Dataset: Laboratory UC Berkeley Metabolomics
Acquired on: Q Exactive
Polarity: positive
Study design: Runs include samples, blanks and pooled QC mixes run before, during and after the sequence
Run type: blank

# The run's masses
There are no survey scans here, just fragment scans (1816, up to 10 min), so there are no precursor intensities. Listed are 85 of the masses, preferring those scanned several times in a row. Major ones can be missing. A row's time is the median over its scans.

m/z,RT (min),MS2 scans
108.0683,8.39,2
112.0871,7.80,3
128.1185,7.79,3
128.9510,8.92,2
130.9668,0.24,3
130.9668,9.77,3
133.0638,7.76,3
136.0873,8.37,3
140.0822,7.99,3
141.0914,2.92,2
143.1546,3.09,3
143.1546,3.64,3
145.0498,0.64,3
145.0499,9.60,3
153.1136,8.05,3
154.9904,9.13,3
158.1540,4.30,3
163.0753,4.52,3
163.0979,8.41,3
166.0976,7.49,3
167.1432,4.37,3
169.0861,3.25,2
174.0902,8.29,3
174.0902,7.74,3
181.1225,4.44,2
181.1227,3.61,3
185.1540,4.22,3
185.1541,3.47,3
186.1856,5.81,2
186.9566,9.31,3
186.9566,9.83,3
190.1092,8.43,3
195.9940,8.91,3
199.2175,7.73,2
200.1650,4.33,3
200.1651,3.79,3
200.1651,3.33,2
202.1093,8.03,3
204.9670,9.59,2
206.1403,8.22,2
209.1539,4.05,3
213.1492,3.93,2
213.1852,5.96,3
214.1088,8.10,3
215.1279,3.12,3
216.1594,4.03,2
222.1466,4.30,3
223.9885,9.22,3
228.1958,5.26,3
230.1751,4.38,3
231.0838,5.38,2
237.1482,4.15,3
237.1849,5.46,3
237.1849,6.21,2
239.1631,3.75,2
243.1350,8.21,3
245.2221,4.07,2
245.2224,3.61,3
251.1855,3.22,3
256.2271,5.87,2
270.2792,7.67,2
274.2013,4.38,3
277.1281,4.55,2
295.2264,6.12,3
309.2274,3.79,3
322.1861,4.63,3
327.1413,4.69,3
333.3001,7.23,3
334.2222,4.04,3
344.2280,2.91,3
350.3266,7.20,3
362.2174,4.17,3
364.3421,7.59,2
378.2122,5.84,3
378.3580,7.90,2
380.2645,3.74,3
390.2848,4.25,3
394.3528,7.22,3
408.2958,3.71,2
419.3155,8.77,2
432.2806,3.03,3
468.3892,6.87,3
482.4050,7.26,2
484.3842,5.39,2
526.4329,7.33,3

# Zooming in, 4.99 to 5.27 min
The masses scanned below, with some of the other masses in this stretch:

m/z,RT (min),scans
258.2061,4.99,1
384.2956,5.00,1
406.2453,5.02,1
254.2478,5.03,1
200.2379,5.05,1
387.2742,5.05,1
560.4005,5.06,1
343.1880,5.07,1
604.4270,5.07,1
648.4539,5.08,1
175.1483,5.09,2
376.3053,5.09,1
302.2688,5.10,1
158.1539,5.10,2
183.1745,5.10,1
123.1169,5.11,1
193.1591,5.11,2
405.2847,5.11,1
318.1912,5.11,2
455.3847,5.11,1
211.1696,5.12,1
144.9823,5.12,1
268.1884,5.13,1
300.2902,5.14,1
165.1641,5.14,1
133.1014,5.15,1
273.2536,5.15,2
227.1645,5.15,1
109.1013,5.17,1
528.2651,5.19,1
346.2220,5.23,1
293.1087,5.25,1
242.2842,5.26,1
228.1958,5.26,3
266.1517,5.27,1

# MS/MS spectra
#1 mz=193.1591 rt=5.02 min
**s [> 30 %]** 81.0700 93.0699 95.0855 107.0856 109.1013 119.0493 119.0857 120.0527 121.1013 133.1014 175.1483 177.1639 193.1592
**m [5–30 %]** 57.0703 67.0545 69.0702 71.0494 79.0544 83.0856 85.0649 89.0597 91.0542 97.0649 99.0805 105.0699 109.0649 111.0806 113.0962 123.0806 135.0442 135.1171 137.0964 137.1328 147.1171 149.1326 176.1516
Ion formula probably C13H21O+. This scan alone may not settle the call. Estimated probability 0.87.
Fragment ions: m/z 57.0703 C4H9+ | m/z 67.0545 C5H7+ | m/z 69.0702 C5H9+ | m/z 71.0494 C4H7O+ | m/z 79.0544 C6H7+ | m/z 81.0700 C6H9+ | m/z 83.0856 C6H11+ | m/z 85.0649 C5H9O+ | m/z 91.0542 C7H7+ | m/z 93.0699 C7H9+ | m/z 95.0855 C7H11+ | m/z 97.0649 C6H9O+ | m/z 99.0805 C6H11O+ | m/z 105.0699 C8H9+ | m/z 107.0856 C8H11+ | m/z 109.0649 C7H9O+ | m/z 109.1013 C8H13+ | m/z 111.0806 C7H11O+ | m/z 113.0962 C7H13O+ | m/z 119.0857 C9H11+ | m/z 121.1013 C9H13+ | m/z 123.0806 C8H11O+ | m/z 133.1014 C10H13+ | m/z 135.1171 C10H15+ | m/z 137.0964 C9H13O+ | m/z 137.1328 C10H17+ | m/z 147.1171 C11H15+ | m/z 149.1326 C11H17+ | m/z 175.1483 C13H19+ | m/z 193.1592 C13H21O+ precursor

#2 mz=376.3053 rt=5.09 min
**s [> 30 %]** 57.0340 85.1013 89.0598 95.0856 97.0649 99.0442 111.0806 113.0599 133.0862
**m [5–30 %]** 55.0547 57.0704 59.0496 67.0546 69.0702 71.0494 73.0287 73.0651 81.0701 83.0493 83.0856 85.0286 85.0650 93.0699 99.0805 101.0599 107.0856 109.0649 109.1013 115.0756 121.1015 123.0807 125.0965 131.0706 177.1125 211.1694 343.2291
C20H42NO5+; most likely C20H38O5 as [M+NH4]+. No structure assigned. Estimated probability 0.77.
Fragment ions: m/z 55.0547 C4H7+ | m/z 57.0340 C3H5O+ | m/z 57.0704 C4H9+ | m/z 59.0496 C3H7O+ | m/z 67.0546 C5H7+ | m/z 69.0702 C5H9+ | m/z 71.0494 C4H7O+ | m/z 73.0287 C3H5O2+ | m/z 73.0651 C4H9O+ | m/z 81.0701 C6H9+ | m/z 83.0493 C5H7O+ | m/z 83.0856 C6H11+ | m/z 85.0286 C4H5O2+ | m/z 85.0650 C5H9O+ | m/z 85.1013 C6H13+ | m/z 93.0699 C7H9+ | m/z 95.0856 C7H11+ | m/z 97.0649 C6H9O+ | m/z 99.0442 C5H7O2+ | m/z 99.0805 C6H11O+ | m/z 101.0599 C5H9O2+ | m/z 107.0856 C8H11+ | m/z 109.0649 C7H9O+ | m/z 109.1013 C8H13+ | m/z 111.0806 C7H11O+ | m/z 113.0599 C6H9O2+ | m/z 115.0756 C6H11O2+ | m/z 121.1015 C9H13+ | m/z 123.0807 C8H11O+ | m/z 125.0965 C8H13O+ | m/z 131.0706 C6H11O3+

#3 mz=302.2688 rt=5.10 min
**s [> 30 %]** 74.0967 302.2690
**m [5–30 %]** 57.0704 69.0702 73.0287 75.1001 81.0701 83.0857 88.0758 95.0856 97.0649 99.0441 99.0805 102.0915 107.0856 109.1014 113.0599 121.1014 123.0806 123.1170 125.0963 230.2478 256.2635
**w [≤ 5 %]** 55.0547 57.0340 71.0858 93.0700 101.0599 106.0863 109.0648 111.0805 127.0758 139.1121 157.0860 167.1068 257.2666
The ion is C17H36NO3+. Estimated probability 0.97.
Fragment ions: m/z 55.0547 C4H7+ | m/z 57.0340 C3H5O+ | m/z 57.0704 C4H9+ | m/z 69.0702 C5H9+ | m/z 71.0858 C5H11+ | m/z 73.0287 C3H5O2+ | m/z 81.0701 C6H9+ | m/z 83.0857 C6H11+ | m/z 93.0700 C7H9+ | m/z 95.0856 C7H11+ | m/z 97.0649 C6H9O+ | m/z 99.0441 C5H7O2+ | m/z 99.0805 C6H11O+ | m/z 101.0599 C5H9O2+ | m/z 107.0856 C8H11+ | m/z 109.0648 C7H9O+ | m/z 109.1014 C8H13+ | m/z 111.0805 C7H11O+ | m/z 113.0599 C6H9O2+ | m/z 121.1014 C9H13+ | m/z 123.0806 C8H11O+ | m/z 123.1170 C9H15+ | m/z 125.0963 C8H13O+ | m/z 127.0758 C7H11O2+ | m/z 139.1121 C9H15O+ | m/z 157.0860 C8H13O3+ | m/z 230.2478 C14H32NO+ | m/z 256.2635 C16H34NO+ | m/z 302.2690 C17H36NO3+ precursor

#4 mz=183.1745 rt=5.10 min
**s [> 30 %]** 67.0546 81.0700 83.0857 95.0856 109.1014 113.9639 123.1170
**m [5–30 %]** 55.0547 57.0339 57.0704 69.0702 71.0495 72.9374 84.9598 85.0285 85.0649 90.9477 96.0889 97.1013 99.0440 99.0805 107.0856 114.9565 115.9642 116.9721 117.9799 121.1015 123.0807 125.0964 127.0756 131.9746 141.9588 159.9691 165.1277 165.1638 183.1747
The ion is C12H23O+. Estimated probability 1.00.
Fragment ions: m/z 55.0547 C4H7+ | m/z 57.0339 C3H5O+ | m/z 57.0704 C4H9+ | m/z 67.0546 C5H7+ | m/z 69.0702 C5H9+ | m/z 71.0495 C4H7O+ | m/z 81.0700 C6H9+ | m/z 83.0857 C6H11+ | m/z 85.0649 C5H9O+ | m/z 95.0856 C7H11+ | m/z 97.1013 C7H13+ | m/z 99.0805 C6H11O+ | m/z 109.1014 C8H13+ | m/z 121.1015 C9H13+ | m/z 123.1170 C9H15+ | m/z 125.0964 C8H13O+ | m/z 165.1638 C12H21+ | m/z 183.1747 C12H23O+ precursor

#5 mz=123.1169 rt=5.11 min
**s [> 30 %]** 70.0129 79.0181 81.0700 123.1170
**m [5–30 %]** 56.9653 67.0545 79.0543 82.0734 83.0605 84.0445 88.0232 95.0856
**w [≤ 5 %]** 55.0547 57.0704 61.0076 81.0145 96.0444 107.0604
Ion formula probably C9H15+.

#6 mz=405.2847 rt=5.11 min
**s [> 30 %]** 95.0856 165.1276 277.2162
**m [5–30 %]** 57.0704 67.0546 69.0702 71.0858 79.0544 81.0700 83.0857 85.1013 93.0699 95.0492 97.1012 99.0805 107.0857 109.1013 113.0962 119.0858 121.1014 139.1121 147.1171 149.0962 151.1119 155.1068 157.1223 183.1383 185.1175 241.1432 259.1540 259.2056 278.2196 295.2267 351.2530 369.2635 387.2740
Tentatively the lipid MG 18:1;O3 (C21H40O7, [M+H]+). Estimated probability 0.53.
Fragment ions: m/z 57.0704 C4H9+ | m/z 67.0546 C5H7+ | m/z 69.0702 C5H9+ | m/z 71.0858 C5H11+ | m/z 79.0544 C6H7+ | m/z 81.0700 C6H9+ | m/z 83.0857 C6H11+ | m/z 85.1013 C6H13+ | m/z 93.0699 C7H9+ | m/z 95.0492 C6H7O+ | m/z 95.0856 C7H11+ | m/z 97.1012 C7H13+ | m/z 99.0805 C6H11O+ | m/z 107.0857 C8H11+ | m/z 109.1013 C8H13+ | m/z 113.0962 C7H13O+ | m/z 119.0858 C9H11+ | m/z 121.1014 C9H13+ | m/z 139.1121 C9H15O+ | m/z 147.1171 C11H15+ | m/z 149.0962 C10H13O+ | m/z 151.1119 C10H15O+ | m/z 155.1068 C9H15O2+ | m/z 157.1223 C9H17O2+ | m/z 165.1276 C11H17O+ | m/z 183.1383 C11H19O2+ | m/z 185.1175 C10H17O3+ | m/z 259.1540 C13H23O5+ | m/z 259.2056 C18H27O+ | m/z 277.2162 C18H29O2+ | m/z 295.2267 C18H31O3+ | m/z 351.2530 C21H35O4+ | m/z 369.2635 C21H37O5+ | m/z 387.2740 C21H39O6+

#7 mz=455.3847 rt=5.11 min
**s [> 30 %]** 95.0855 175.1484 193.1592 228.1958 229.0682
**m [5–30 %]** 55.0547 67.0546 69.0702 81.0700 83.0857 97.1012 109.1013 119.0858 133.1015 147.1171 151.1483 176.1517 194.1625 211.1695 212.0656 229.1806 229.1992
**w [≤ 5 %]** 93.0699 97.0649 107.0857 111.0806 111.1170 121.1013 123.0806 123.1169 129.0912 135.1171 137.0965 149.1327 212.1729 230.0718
Ion formula probably C26H51N2O4+. Estimated probability 0.61.
Fragment ions: m/z 55.0547 C4H7+ | m/z 67.0546 C5H7+ | m/z 69.0702 C5H9+ | m/z 81.0700 C6H9+ | m/z 83.0857 C6H11+ | m/z 93.0699 C7H9+ | m/z 95.0855 C7H11+ | m/z 97.1012 C7H13+ | m/z 109.1013 C8H13+ | m/z 111.0806 C7H11O+ | m/z 119.0858 C9H11+ | m/z 133.1015 C10H13+ | m/z 137.0965 C9H13O+ | m/z 147.1171 C11H15+ | m/z 151.1483 C11H19+ | m/z 175.1484 C13H19+ | m/z 193.1592 C13H21O+ | m/z 211.1695 C13H23O2+ | m/z 228.1958 C13H26NO2+ | m/z 229.1806 C13H25O3+

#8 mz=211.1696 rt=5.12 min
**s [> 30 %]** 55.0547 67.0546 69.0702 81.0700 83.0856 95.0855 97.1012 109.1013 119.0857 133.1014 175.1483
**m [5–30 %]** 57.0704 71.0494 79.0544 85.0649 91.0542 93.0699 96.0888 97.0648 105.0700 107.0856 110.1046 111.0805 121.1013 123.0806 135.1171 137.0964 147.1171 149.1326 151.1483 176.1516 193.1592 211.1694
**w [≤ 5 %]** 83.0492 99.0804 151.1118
The ion is C13H23O2+. Estimated probability 1.00.
Fragment ions: m/z 55.0547 C4H7+ | m/z 57.0704 C4H9+ | m/z 67.0546 C5H7+ | m/z 69.0702 C5H9+ | m/z 71.0494 C4H7O+ | m/z 79.0544 C6H7+ | m/z 81.0700 C6H9+ | m/z 83.0492 C5H7O+ | m/z 83.0856 C6H11+ | m/z 85.0649 C5H9O+ | m/z 91.0542 C7H7+ | m/z 93.0699 C7H9+ | m/z 95.0855 C7H11+ | m/z 97.0648 C6H9O+ | m/z 97.1012 C7H13+ | m/z 99.0804 C6H11O+ | m/z 105.0700 C8H9+ | m/z 107.0856 C8H11+ | m/z 109.1013 C8H13+ | m/z 111.0805 C7H11O+ | m/z 121.1013 C9H13+ | m/z 123.0806 C8H11O+ | m/z 133.1014 C10H13+ | m/z 135.1171 C10H15+ | m/z 137.0964 C9H13O+ | m/z 147.1171 C11H15+ | m/z 149.1326 C11H17+ | m/z 151.1118 C10H15O+ | m/z 151.1483 C11H19+ | m/z 175.1483 C13H19+ | m/z 193.1592 C13H21O+ | m/z 211.1694 C13H23O2+ precursor

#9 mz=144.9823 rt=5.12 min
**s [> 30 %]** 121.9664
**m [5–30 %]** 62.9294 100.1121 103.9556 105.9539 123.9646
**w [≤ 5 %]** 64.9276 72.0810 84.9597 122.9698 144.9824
Likely inorganic or metal-containing ion. Estimated probability 0.80.

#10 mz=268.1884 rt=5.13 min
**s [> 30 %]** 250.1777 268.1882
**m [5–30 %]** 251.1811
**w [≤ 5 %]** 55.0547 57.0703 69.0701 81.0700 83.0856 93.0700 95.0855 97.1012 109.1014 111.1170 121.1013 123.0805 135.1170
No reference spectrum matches. Ranked ion formulas (unconfirmed): C13H27NNaO3+ 0.30. Losses from the precursor: H2O to 250.1777. Low-mass fragments fit 69.0701 C5H9+.

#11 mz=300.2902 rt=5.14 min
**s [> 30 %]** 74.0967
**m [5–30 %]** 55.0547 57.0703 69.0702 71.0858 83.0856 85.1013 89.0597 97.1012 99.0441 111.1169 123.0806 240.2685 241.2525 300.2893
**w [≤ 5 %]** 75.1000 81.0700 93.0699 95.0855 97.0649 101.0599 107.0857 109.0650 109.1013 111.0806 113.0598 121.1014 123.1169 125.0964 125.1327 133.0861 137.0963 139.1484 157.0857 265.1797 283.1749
Ion formula probably C18H38NO2+. Estimated probability 0.82.
Fragment ions: m/z 55.0547 C4H7+ | m/z 57.0703 C4H9+ | m/z 69.0702 C5H9+ | m/z 71.0858 C5H11+ | m/z 74.0967 C4H12N+ | m/z 81.0700 C6H9+ | m/z 83.0856 C6H11+ | m/z 85.1013 C6H13+ | m/z 95.0855 C7H11+ | m/z 97.0649 C6H9O+ | m/z 97.1012 C7H13+ | m/z 99.0441 C5H7O2+ | m/z 109.1013 C8H13+ | m/z 111.1169 C8H15+ | m/z 121.1014 C9H13+ | m/z 123.0806 C8H11O+ | m/z 125.1327 C9H17+ | m/z 240.2685 C16H34N+ | m/z 241.2525 C16H33O+ | m/z 300.2893 C18H38NO2+ precursor

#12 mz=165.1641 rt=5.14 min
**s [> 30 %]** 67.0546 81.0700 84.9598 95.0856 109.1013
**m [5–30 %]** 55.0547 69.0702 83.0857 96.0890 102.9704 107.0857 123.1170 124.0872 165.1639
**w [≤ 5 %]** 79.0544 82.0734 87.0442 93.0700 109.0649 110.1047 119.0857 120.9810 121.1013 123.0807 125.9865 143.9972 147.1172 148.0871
Ion formula probably C12H21+. Estimated probability 0.89.
Candidates for C12H22O [M+H-H2O]+, with the chance of each: 2,4,8-trimethylnona-2,7-dien-4-ol, CC(C)=CCCC(C)(O)C=C(C)C: 16% | Geosmin, CC1CCCC2(C)CCCCC12O: 4% | something else: 80%
Fragment ions: m/z 55.0547 C4H7+ | m/z 67.0546 C5H7+ | m/z 69.0702 C5H9+ | m/z 81.0700 C6H9+ | m/z 83.0857 C6H11+ | m/z 95.0856 C7H11+ | m/z 107.0857 C8H11+ | m/z 109.1013 C8H13+ | m/z 123.1170 C9H15+ | m/z 165.1639 C12H21+ precursor

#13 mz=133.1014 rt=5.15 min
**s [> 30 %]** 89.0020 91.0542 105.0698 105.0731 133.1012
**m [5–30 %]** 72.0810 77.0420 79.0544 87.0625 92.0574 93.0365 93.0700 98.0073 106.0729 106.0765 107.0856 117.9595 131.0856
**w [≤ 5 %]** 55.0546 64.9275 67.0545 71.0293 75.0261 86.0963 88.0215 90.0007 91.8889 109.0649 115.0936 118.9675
The ion is C10H13+. Estimated probability 0.98.
Fragment ions: m/z 67.0545 C5H7+ | m/z 79.0544 C6H7+ | m/z 91.0542 C7H7+ | m/z 93.0700 C7H9+ | m/z 105.0698 C8H9+ | m/z 107.0856 C8H11+ | m/z 133.1012 C10H13+ precursor

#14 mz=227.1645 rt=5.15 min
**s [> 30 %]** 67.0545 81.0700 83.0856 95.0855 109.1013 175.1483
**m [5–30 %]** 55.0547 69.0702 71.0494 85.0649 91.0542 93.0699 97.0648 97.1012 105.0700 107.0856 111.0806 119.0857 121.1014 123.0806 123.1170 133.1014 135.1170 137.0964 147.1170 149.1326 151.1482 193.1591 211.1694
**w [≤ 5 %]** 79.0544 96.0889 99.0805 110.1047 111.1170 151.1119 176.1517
C13H23O3+; most likely C13H22O3 as [M+H]+. No structure assigned. Estimated probability 0.73.
Fragment ions: m/z 55.0547 C4H7+ | m/z 67.0545 C5H7+ | m/z 69.0702 C5H9+ | m/z 71.0494 C4H7O+ | m/z 79.0544 C6H7+ | m/z 81.0700 C6H9+ | m/z 83.0856 C6H11+ | m/z 85.0649 C5H9O+ | m/z 91.0542 C7H7+ | m/z 93.0699 C7H9+ | m/z 95.0855 C7H11+ | m/z 97.0648 C6H9O+ | m/z 97.1012 C7H13+ | m/z 105.0700 C8H9+ | m/z 107.0856 C8H11+ | m/z 109.1013 C8H13+ | m/z 111.0806 C7H11O+ | m/z 111.1170 C8H15+ | m/z 119.0857 C9H11+ | m/z 121.1014 C9H13+ | m/z 123.0806 C8H11O+ | m/z 123.1170 C9H15+ | m/z 133.1014 C10H13+ | m/z 135.1170 C10H15+ | m/z 137.0964 C9H13O+ | m/z 147.1170 C11H15+ | m/z 149.1326 C11H17+ | m/z 151.1482 C11H19+

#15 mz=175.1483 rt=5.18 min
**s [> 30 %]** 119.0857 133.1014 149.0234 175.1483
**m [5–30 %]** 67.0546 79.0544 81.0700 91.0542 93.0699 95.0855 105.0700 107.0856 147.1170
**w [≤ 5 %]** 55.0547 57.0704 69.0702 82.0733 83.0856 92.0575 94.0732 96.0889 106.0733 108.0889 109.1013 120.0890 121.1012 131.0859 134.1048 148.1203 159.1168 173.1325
The ion is C13H19+. This scan alone may not settle the call. Estimated probability 0.95.
Fragment ions: m/z 55.0547 C4H7+ | m/z 67.0546 C5H7+ | m/z 69.0702 C5H9+ | m/z 79.0544 C6H7+ | m/z 81.0700 C6H9+ | m/z 91.0542 C7H7+ | m/z 93.0699 C7H9+ | m/z 95.0855 C7H11+ | m/z 105.0700 C8H9+ | m/z 107.0856 C8H11+ | m/z 109.1013 C8H13+ | m/z 119.0857 C9H11+ | m/z 121.1012 C9H13+ | m/z 131.0859 C10H11+ | m/z 133.1014 C10H13+ | m/z 147.1170 C11H15+ | m/z 175.1483 C13H19+ precursor

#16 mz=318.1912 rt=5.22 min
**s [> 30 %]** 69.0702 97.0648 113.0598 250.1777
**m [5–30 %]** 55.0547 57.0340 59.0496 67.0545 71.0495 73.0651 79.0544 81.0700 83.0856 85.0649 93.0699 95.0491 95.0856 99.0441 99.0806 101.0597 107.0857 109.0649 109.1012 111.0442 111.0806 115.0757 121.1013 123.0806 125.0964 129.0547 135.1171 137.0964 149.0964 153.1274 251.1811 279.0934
C15H28NO6+; most likely C15H24O6 as [M+NH4]+. No structure assigned. Estimated probability 0.82.
Fragment ions: m/z 55.0547 C4H7+ | m/z 57.0340 C3H5O+ | m/z 59.0496 C3H7O+ | m/z 67.0545 C5H7+ | m/z 69.0702 C5H9+ | m/z 71.0495 C4H7O+ | m/z 73.0651 C4H9O+ | m/z 79.0544 C6H7+ | m/z 81.0700 C6H9+ | m/z 83.0856 C6H11+ | m/z 85.0649 C5H9O+ | m/z 93.0699 C7H9+ | m/z 95.0491 C6H7O+ | m/z 95.0856 C7H11+ | m/z 97.0648 C6H9O+ | m/z 99.0441 C5H7O2+ | m/z 99.0806 C6H11O+ | m/z 101.0597 C5H9O2+ | m/z 107.0857 C8H11+ | m/z 109.0649 C7H9O+ | m/z 109.1012 C8H13+ | m/z 111.0442 C6H7O2+ | m/z 111.0806 C7H11O+ | m/z 113.0598 C6H9O2+ | m/z 115.0757 C6H11O2+ | m/z 121.1013 C9H13+ | m/z 123.0806 C8H11O+ | m/z 125.0964 C8H13O+ | m/z 129.0547 C6H9O3+ | m/z 135.1171 C10H15+ | m/z 137.0964 C9H13O+ | m/z 149.0964 C10H13O+ | m/z 153.1274 C10H17O+

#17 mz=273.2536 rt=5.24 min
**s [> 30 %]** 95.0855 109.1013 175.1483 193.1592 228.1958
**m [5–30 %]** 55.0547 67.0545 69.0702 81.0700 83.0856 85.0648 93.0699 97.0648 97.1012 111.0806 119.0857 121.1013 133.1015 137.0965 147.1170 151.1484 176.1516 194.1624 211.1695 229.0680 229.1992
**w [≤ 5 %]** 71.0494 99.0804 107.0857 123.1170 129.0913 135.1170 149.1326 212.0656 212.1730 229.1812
Ion formula probably C15H33N2O2+. The call may need more than this one scan. Estimated probability 0.81.
Fragment ions: m/z 55.0547 C4H7+ | m/z 67.0545 C5H7+ | m/z 69.0702 C5H9+ | m/z 71.0494 C4H7O+ | m/z 81.0700 C6H9+ | m/z 83.0856 C6H11+ | m/z 85.0648 C5H9O+ | m/z 93.0699 C7H9+ | m/z 95.0855 C7H11+ | m/z 97.0648 C6H9O+ | m/z 97.1012 C7H13+ | m/z 107.0857 C8H11+ | m/z 109.1013 C8H13+ | m/z 111.0806 C7H11O+ | m/z 119.0857 C9H11+ | m/z 121.1013 C9H13+ | m/z 123.1170 C9H15+ | m/z 129.0913 C7H13O2+ | m/z 133.1015 C10H13+ | m/z 135.1170 C10H15+ | m/z 137.0965 C9H13O+ | m/z 147.1170 C11H15+ | m/z 149.1326 C11H17+ | m/z 228.1958 C13H26NO2+

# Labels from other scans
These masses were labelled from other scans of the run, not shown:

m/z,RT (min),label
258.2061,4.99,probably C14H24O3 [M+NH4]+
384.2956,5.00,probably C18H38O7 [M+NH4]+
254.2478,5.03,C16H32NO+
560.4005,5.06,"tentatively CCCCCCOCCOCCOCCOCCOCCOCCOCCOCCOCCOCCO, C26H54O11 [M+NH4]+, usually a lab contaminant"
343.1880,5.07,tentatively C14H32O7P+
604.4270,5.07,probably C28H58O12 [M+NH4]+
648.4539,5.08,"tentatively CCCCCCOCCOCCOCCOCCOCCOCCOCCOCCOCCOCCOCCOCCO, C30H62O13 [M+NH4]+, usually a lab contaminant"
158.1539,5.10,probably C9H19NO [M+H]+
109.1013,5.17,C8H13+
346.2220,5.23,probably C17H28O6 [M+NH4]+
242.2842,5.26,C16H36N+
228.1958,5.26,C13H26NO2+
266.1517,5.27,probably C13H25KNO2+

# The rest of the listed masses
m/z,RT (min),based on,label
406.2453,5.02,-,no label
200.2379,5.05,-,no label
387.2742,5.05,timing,probably [M+H-H2O]+ of the molecule that gives 405.2847 (tentatively MG 18:1;O3)
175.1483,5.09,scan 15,probably C13H19+
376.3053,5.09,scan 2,probably C20H38O5 [M+NH4]+
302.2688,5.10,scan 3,C17H36NO3+
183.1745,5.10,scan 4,C12H23O+
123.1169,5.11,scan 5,tentatively C9H15+
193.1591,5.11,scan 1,tentatively C13H21O+
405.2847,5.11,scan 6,"tentatively MG 18:1;O3, C21H40O7 [M+H]+"
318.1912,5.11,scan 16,probably C15H24O6 [M+NH4]+
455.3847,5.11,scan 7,tentatively C26H51N2O4+
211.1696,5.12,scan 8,C13H23O2+
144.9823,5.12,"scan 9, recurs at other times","probably an inorganic or metal-containing ion (perhaps background, or a peak's tail)"
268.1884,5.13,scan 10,no label
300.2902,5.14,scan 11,tentatively C18H38NO2+
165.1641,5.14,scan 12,tentatively C12H21+
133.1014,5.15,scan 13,C10H13+
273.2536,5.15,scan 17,tentatively C15H33N2O2+
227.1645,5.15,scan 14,probably C13H22O3 [M+H]+
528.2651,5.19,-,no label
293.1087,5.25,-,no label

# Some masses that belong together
- At 5.11 min, 2 masses probably come from one molecule, tentatively MG 18:1;O3 (C21H40O7): 405.2847 [M+H]+ and 387.2742 [M+H-H2O]+.